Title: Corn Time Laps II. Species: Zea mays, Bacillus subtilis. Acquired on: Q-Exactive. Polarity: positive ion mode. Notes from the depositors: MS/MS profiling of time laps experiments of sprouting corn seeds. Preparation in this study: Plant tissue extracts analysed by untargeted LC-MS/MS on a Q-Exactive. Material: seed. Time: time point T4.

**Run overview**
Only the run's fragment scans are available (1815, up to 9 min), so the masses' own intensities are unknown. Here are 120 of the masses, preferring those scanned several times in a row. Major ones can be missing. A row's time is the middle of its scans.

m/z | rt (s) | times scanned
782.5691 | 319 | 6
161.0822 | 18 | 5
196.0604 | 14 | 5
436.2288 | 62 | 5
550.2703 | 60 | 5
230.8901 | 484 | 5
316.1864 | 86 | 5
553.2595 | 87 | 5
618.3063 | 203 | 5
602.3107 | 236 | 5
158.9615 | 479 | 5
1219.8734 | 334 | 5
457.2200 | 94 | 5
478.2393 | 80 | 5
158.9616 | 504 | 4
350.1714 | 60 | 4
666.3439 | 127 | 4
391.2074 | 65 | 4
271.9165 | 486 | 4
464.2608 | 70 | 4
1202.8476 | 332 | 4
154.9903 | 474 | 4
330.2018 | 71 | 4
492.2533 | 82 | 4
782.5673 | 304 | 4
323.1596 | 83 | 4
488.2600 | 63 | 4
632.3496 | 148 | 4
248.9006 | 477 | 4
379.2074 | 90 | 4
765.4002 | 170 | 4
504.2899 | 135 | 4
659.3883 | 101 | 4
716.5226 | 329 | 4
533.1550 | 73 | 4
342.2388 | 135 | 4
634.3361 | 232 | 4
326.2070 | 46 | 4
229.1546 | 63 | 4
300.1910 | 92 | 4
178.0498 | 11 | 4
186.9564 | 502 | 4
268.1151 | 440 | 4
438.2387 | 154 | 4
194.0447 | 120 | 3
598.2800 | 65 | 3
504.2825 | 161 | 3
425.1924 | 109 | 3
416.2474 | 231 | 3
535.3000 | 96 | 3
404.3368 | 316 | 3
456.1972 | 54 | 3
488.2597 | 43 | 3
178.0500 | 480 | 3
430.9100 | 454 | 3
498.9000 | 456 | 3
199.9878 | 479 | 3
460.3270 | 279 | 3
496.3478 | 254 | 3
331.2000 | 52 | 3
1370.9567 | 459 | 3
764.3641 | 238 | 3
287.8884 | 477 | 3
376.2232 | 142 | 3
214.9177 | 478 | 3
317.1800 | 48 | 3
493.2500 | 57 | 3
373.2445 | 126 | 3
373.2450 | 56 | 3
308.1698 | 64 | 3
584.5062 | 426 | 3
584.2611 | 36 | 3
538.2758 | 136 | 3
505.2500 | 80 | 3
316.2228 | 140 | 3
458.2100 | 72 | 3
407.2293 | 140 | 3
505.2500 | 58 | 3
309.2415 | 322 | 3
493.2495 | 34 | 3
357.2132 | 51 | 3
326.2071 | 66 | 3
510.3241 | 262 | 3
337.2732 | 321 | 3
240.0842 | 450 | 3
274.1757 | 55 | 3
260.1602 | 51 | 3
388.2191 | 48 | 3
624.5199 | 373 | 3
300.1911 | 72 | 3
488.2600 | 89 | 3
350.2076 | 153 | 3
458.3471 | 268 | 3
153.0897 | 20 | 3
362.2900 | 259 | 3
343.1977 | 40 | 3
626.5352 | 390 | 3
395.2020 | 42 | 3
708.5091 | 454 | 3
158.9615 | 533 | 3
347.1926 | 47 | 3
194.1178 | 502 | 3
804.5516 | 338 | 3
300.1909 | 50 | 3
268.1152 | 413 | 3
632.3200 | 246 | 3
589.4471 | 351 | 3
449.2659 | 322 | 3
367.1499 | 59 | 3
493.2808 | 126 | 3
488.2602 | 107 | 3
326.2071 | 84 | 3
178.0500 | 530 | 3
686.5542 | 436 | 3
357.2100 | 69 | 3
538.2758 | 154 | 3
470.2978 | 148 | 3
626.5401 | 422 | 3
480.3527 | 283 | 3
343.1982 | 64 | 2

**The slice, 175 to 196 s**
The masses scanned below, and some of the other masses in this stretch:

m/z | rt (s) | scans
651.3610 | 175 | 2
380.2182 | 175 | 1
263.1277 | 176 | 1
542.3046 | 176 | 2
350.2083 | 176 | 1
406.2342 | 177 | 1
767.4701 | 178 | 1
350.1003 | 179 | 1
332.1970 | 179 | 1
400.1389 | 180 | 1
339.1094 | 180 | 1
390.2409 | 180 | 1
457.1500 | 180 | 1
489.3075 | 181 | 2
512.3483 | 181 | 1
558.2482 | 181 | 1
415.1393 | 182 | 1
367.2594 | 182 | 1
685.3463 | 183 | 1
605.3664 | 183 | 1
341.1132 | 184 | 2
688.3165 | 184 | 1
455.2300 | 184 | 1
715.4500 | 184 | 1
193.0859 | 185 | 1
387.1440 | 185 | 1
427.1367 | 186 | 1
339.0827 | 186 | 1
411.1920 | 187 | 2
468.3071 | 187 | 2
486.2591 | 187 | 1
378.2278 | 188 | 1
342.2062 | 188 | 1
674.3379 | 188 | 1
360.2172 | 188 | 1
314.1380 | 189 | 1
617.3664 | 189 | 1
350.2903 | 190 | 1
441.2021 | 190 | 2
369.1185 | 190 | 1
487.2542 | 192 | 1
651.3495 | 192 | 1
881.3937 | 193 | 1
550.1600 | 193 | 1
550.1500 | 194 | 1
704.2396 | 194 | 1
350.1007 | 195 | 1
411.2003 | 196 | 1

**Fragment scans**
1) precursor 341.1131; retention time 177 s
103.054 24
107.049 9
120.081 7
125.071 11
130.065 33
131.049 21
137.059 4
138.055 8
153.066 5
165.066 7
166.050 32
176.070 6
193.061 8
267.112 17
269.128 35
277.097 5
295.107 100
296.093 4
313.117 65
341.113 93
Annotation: Tentative composition C18H17N2O5+. Confidence 0.56.
Annotated peaks:
- 103.054: C8H7+
- 107.049: C7H7O+
- 120.081: C8H10N+
- 125.071: C6H9N2O+
- 130.065: C9H8N+
- 131.049: C9H7O+
- 137.059: C8H9O2+
- 138.055: C7H8NO2+
- 153.066: C7H9N2O2+
- 165.066: C8H9N2O2+
- 166.050: C8H8NO3+
- 176.070: C10H10NO2+
- 193.061: C9H9N2O3+
- 267.112: C16H15N2O2+
- 269.128: C16H17N2O2+
- 277.097: C17H13N2O2+
- 295.107: C17H15N2O3+
- 296.093: C17H14NO4+
- 313.117: C17H17N2O4+
- 341.113: precursor

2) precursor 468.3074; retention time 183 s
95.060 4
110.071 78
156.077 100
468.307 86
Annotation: The ion is C24H42N3O6+. Confidence 1.00.
Annotated peaks:
- 95.060: C5H7N2+
- 110.071: C5H8N3+
- 156.077: C6H10N3O2+
- 468.307: precursor

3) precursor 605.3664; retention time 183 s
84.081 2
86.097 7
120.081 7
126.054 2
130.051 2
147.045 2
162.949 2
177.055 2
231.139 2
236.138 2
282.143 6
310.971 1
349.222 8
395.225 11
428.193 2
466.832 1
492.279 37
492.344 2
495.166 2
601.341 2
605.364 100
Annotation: By mass alone: 120.081 C8H10N+, 86.097 C5H12N+.

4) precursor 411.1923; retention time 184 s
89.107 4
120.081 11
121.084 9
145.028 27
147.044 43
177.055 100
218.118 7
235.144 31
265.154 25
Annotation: The ion is C23H27N2O5+. Confidence 1.00. Class: Cinnamic acids and derivatives.
Annotated peaks:
- 89.107: C4H13N2+
- 120.081: C8H10N+
- 145.028: C9H5O2+
- 147.044: C9H7O2+
- 177.055: C10H9O3+
- 218.118: C13H16NO2+
- 235.144: C13H19N2O2+
- 265.154: C14H21N2O3+

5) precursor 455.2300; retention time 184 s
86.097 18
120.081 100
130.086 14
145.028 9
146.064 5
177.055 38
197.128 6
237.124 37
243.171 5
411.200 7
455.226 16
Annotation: By mass alone: 130.086 C6H12NO2+, 120.081 C8H10N+, 86.097 C5H12N+.

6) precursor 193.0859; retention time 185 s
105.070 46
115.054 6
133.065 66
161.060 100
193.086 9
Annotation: The ion is C11H13O3+. Confidence 1.00. Class: Phenols.
Annotated peaks:
- 105.070: C8H9+
- 115.054: C9H7+
- 133.065: C9H9O+
- 161.060: C10H9O2+
- 193.086: precursor

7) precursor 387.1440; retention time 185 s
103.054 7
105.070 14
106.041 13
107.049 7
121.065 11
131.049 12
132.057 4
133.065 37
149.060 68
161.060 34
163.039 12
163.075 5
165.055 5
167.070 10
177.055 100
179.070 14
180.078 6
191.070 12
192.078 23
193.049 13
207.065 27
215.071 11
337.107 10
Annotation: The ion is C21H23O7+. Confidence 1.00.
Annotated peaks:
- 103.054: C8H7+
- 105.070: C8H9+
- 106.041: C7H6O+•
- 107.049: C7H7O+
- 121.065: C8H9O+
- 131.049: C9H7O+
- 133.065: C9H9O+
- 149.060: C9H9O2+
- 161.060: C10H9O2+
- 163.039: C9H7O3+
- 163.075: C10H11O2+
- 165.055: C9H9O3+
- 167.070: C9H11O3+
- 177.055: C10H9O3+
- 179.070: C10H11O3+
- 191.070: C11H11O3+
- 192.078: C11H12O3+•
- 193.049: C10H9O4+
- 207.065: C11H11O4+
- 215.071: C13H11O3+
- 337.107: C20H17O5+

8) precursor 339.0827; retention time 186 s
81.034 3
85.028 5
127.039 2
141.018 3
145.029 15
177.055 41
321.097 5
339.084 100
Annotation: By mass alone: 127.039 C6H7O3+, 85.028 C4H5O2+, 81.034 C5H5O+.

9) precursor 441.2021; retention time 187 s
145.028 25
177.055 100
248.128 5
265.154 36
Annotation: C24H28N2O6, [M+H]+: Diferuloyl putrescine or an isomer (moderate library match). COc1cc(C=CC(=O)NCCCCNC(=O)C=Cc2ccc(O)c(OC)c2)ccc1O.
Annotated peaks:
- 145.028: C9H5O2+
- 177.055: C10H9O3+
- 248.128: C14H18NO3+
- 265.154: C14H21N2O3+

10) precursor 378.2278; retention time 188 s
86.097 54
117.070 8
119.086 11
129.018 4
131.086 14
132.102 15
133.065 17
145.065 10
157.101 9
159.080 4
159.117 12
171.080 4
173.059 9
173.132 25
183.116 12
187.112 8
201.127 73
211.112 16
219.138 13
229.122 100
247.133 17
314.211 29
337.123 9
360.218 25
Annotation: Ion C21H32NO5+, likely [M+H]+ of C21H31NO5; structure open. Confidence 0.94.
Annotated peaks:
- 86.097: C5H12N+
- 117.070: C9H9+
- 119.086: C9H11+
- 129.018: C5H5O4+
- 131.086: C10H11+
- 132.102: C6H14NO2+
- 133.065: C9H9O+
- 145.065: C10H9O+
- 157.101: C12H13+
- 159.080: C11H11O+
- 159.117: C12H15+
- 171.080: C12H11O+
- 173.059: C11H9O2+
- 173.132: C13H17+
- 183.116: C14H15+
- 187.112: C13H15O+
- 201.127: C14H17O+
- 219.138: C14H19O2+
- 229.122: C15H17O2+
- 247.133: C15H19O3+
- 314.211: C20H28NO2+
- 360.218: C21H30NO4+

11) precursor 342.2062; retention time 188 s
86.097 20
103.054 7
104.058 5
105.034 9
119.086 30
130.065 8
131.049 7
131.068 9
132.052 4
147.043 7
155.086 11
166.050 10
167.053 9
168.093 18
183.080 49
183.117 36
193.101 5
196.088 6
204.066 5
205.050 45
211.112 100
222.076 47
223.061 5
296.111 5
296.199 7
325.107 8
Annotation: The ion is C21H28NO3+. Confidence 0.99.
Annotated peaks:
- 86.097: C5H12N+
- 103.054: C8H7+
- 105.034: C7H5O+
- 119.086: C9H11+
- 130.065: C9H8N+
- 131.049: C9H7O+
- 147.043: C9H7O2+
- 155.086: C12H11+
- 166.050: C8H8NO3+
- 168.093: C13H12+•
- 183.080: C13H11O+
- 183.117: C14H15+
- 193.101: C15H13+
- 204.066: C11H10NO3+
- 211.112: C15H15O+

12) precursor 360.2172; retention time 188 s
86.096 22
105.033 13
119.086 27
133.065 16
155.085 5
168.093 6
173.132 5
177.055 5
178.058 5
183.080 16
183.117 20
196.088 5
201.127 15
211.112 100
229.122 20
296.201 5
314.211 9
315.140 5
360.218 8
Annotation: Comes out with scan 10, and together they fit one molecule, C21H31NO5, as [M+H]+ there and [M+H-H2O]+ here. The ion is then C21H30NO4+.
Annotated peaks:
- 86.096: C5H12N+
- 105.033: C7H5O+
- 119.086: C9H11+
- 133.065: C9H9O+
- 155.085: C12H11+
- 173.132: C13H17+
- 177.055: C10H9O3+
- 183.080: C13H11O+
- 183.117: C14H15+
- 201.127: C14H17O+
- 211.112: C15H15O+
- 229.122: C15H17O2+
- 296.201: C20H26NO+
- 314.211: C20H28NO2+
- 360.218: precursor

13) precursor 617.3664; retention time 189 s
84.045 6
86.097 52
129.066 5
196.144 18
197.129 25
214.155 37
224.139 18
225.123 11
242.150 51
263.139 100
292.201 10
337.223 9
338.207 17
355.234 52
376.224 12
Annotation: Ion C31H49N6O7+, likely [M+H]+ of C31H48N6O7; structure open. Confidence 0.91. Class: Polypeptides.
Annotated peaks:
- 84.045: C4H6NO+
- 86.097: C5H12N+
- 129.066: C5H9N2O2+
- 196.144: C10H18N3O+
- 197.129: C10H17N2O2+
- 214.155: C10H20N3O2+
- 224.139: C11H18N3O2+
- 225.123: C11H17N2O3+
- 242.150: C11H20N3O3+
- 263.139: C14H19N2O3+
- 338.207: C17H28N3O4+
- 355.234: C17H31N4O4+
- 376.224: C20H30N3O4+

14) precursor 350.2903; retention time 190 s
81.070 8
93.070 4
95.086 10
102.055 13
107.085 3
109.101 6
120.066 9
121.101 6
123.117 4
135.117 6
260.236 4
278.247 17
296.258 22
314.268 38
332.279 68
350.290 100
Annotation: Ion C18H40NO5+, likely [M+H]+ of C18H39NO5; structure open. Confidence 0.97.
Annotated peaks:
- 81.070: C6H9+
- 93.070: C7H9+
- 95.086: C7H11+
- 102.055: C4H8NO2+
- 107.085: C8H11+
- 109.101: C8H13+
- 120.066: C4H10NO3+
- 121.101: C9H13+
- 123.117: C9H15+
- 135.117: C10H15+
- 260.236: C18H30N+
- 278.247: C18H32NO+
- 296.258: C18H34NO2+
- 314.268: C18H36NO3+
- 332.279: C18H38NO4+
- 350.290: precursor

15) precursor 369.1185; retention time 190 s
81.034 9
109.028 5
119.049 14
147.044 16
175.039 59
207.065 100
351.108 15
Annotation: The ion is C17H21O9+. Confidence 1.00. Class: Cinnamic acids and derivatives.
Annotated peaks:
- 81.034: C5H5O+
- 109.028: C6H5O2+
- 119.049: C8H7O+
- 147.044: C9H7O2+
- 175.039: C10H7O3+
- 207.065: C11H11O4+
- 351.108: C17H19O8+

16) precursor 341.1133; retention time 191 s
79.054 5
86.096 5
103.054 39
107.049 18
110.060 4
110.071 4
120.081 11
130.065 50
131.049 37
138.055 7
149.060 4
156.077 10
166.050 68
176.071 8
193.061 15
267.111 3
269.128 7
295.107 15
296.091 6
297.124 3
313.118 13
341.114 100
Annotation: Tentative composition C18H17N2O5+. Confidence 0.66.
Annotated peaks:
- 79.054: C6H7+
- 103.054: C8H7+
- 107.049: C7H7O+
- 110.060: C6H8NO+
- 120.081: C8H10N+
- 130.065: C9H8N+
- 131.049: C9H7O+
- 138.055: C7H8NO2+
- 149.060: C9H9O2+
- 166.050: C8H8NO3+
- 176.071: C10H10NO2+
- 193.061: C9H9N2O3+
- 269.128: C16H17N2O2+
- 295.107: C17H15N2O3+
- 296.091: C17H14NO4+
- 297.124: C17H17N2O3+
- 313.118: C17H17N2O4+
- 341.114: precursor

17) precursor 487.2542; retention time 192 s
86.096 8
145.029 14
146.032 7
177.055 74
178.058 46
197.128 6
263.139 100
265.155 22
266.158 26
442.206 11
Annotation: Ion C25H35N4O6+, likely [M+H]+ of C25H34N4O6; structure open. Confidence 0.79.
Annotated peaks:
- 86.096: C5H12N+
- 145.029: C9H5O2+
- 177.055: C10H9O3+
- 197.128: C10H17N2O2+
- 263.139: C14H19N2O3+
- 265.155: C14H21N2O3+

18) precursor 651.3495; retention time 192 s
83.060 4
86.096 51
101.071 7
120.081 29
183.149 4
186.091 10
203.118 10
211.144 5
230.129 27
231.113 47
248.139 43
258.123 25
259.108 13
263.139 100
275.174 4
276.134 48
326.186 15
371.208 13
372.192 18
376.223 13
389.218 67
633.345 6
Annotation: Ion C34H47N6O7+, likely [M+H]+ of C34H46N6O7; structure open. Confidence 0.99. Class: Polypeptides.
Annotated peaks:
- 83.060: C4H7N2+
- 86.096: C5H12N+
- 101.071: C4H9N2O+
- 120.081: C8H10N+
- 183.149: C10H19N2O+
- 186.091: C12H12NO+
- 203.118: C12H15N2O+
- 211.144: C11H19N2O2+
- 230.129: C13H16N3O+
- 231.113: C13H15N2O2+
- 248.139: C13H18N3O2+
- 258.123: C14H16N3O2+
- 259.108: C14H15N2O3+
- 263.139: C14H19N2O3+
- 276.134: C14H18N3O3+
- 326.186: C19H24N3O2+
- 372.192: C20H26N3O4+
- 376.223: C20H30N3O4+
- 389.218: C20H29N4O4+

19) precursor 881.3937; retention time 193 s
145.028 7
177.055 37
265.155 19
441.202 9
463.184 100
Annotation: Comes out with scan 9, and the two masses fit one molecule, C24H28N2O6, as [M+H]+ there and [2M+H]+ here. So this ion is probably C48H57N4O12+.
Annotated peaks:
- 145.028: C9H5O2+
- 177.055: C10H9O3+
- 265.155: C14H21N2O3+
- 441.202: C24H29N2O6+

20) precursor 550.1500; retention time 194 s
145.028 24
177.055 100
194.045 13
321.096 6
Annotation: Formula candidates: C32H24NO8+, score 0.55. Under C32H24NO8+: assigned ions: 194.045 C9H8NO4+, 177.055 C10H9O3+, 145.028 C9H5O2+.

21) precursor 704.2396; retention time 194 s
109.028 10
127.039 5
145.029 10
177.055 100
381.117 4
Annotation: Ion C30H42NO18+, likely [M+NH4]+ of C30H38O18; structure open. Confidence 0.99.
Possible structures for C30H38O18 [M+NH4]+ (probability):
- COc1cc(C=CC(=O)OCC2OC(COC(C)=O)(OC3OC(COC(C)=O)C(OC(C)=O)C(O)C3OC(C)=O)C(O)C2O)ccc1O: 8%
- COc1cc(C=CC(=O)OC2C(O)C(CO)OC2(COC(C)=O)OC2OC(COC(C)=O)C(O)C(OC(C)=O)C2OC(C)=O)ccc1O: 6%
- COc1cc(C=CC(=O)OC2C(O)C(CO)OC2(COC(C)=O)OC2OC(COC(C)=O)C(OC(C)=O)C(OC(C)=O)C2O)ccc1O (in silico): 4%
- not listed: 82%
Annotated peaks:
- 109.028: C6H5O2+
- 127.039: C6H7O3+
- 145.029: C9H5O2+
- 177.055: C10H9O3+
- 381.117: C18H21O9+

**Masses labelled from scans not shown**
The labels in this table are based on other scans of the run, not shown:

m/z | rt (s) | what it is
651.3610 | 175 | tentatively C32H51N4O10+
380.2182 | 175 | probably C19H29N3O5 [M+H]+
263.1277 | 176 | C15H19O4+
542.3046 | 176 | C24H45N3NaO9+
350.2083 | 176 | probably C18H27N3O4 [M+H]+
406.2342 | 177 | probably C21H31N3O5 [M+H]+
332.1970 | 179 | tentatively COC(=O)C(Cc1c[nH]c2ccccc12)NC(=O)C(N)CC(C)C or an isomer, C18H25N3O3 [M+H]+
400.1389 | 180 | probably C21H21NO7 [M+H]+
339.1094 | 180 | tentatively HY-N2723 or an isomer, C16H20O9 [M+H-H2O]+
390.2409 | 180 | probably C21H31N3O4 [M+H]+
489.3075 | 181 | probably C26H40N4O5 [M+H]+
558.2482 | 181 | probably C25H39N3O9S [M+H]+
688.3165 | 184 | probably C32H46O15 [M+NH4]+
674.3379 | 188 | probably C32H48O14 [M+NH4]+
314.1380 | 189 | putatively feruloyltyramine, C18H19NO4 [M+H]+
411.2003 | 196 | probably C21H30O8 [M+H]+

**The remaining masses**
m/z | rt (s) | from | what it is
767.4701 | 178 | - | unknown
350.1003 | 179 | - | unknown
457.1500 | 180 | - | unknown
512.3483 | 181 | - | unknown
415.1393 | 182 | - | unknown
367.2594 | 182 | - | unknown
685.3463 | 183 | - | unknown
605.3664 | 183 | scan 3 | unknown
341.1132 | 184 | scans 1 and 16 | tentatively C18H17N2O5+
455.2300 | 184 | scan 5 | unknown
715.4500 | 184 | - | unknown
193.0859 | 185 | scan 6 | C11H13O3+
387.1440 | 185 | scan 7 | C21H23O7+
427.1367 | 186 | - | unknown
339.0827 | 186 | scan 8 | unknown
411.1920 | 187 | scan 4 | C23H27N2O5+
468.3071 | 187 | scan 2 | C24H42N3O6+
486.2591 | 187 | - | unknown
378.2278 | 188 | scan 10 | probably C21H31NO5 [M+H]+
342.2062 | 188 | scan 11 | C21H28NO3+
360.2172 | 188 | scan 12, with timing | probably [M+H-H2O]+ of the molecule that gives 378.2278 (C21H31NO5)
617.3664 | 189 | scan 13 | probably C31H48N6O7 [M+H]+
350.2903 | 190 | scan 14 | probably C18H39NO5 [M+H]+
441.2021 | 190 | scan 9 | tentatively Diferuloyl putrescine or an isomer, C24H28N2O6 [M+H]+
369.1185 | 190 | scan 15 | C17H21O9+
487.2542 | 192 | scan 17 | probably C25H34N4O6 [M+H]+
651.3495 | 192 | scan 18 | probably C34H46N6O7 [M+H]+
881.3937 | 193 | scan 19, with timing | probably [2M+H]+ of the molecule that gives 441.2021 (tentatively Diferuloyl putrescine or an isomer)
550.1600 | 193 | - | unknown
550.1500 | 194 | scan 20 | unknown
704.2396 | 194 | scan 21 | probably C30H38O18 [M+NH4]+
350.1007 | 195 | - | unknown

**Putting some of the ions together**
- At 188 s, 2 masses probably come from one molecule, C21H31NO5: 378.2278 [M+H]+ and 360.2172 [M+H-H2O]+.
- At 190 s, 2 masses probably come from one molecule, tentatively Diferuloyl putrescine or an isomer (C24H28N2O6): 441.2021 [M+H]+ and 881.3937 [2M+H]+.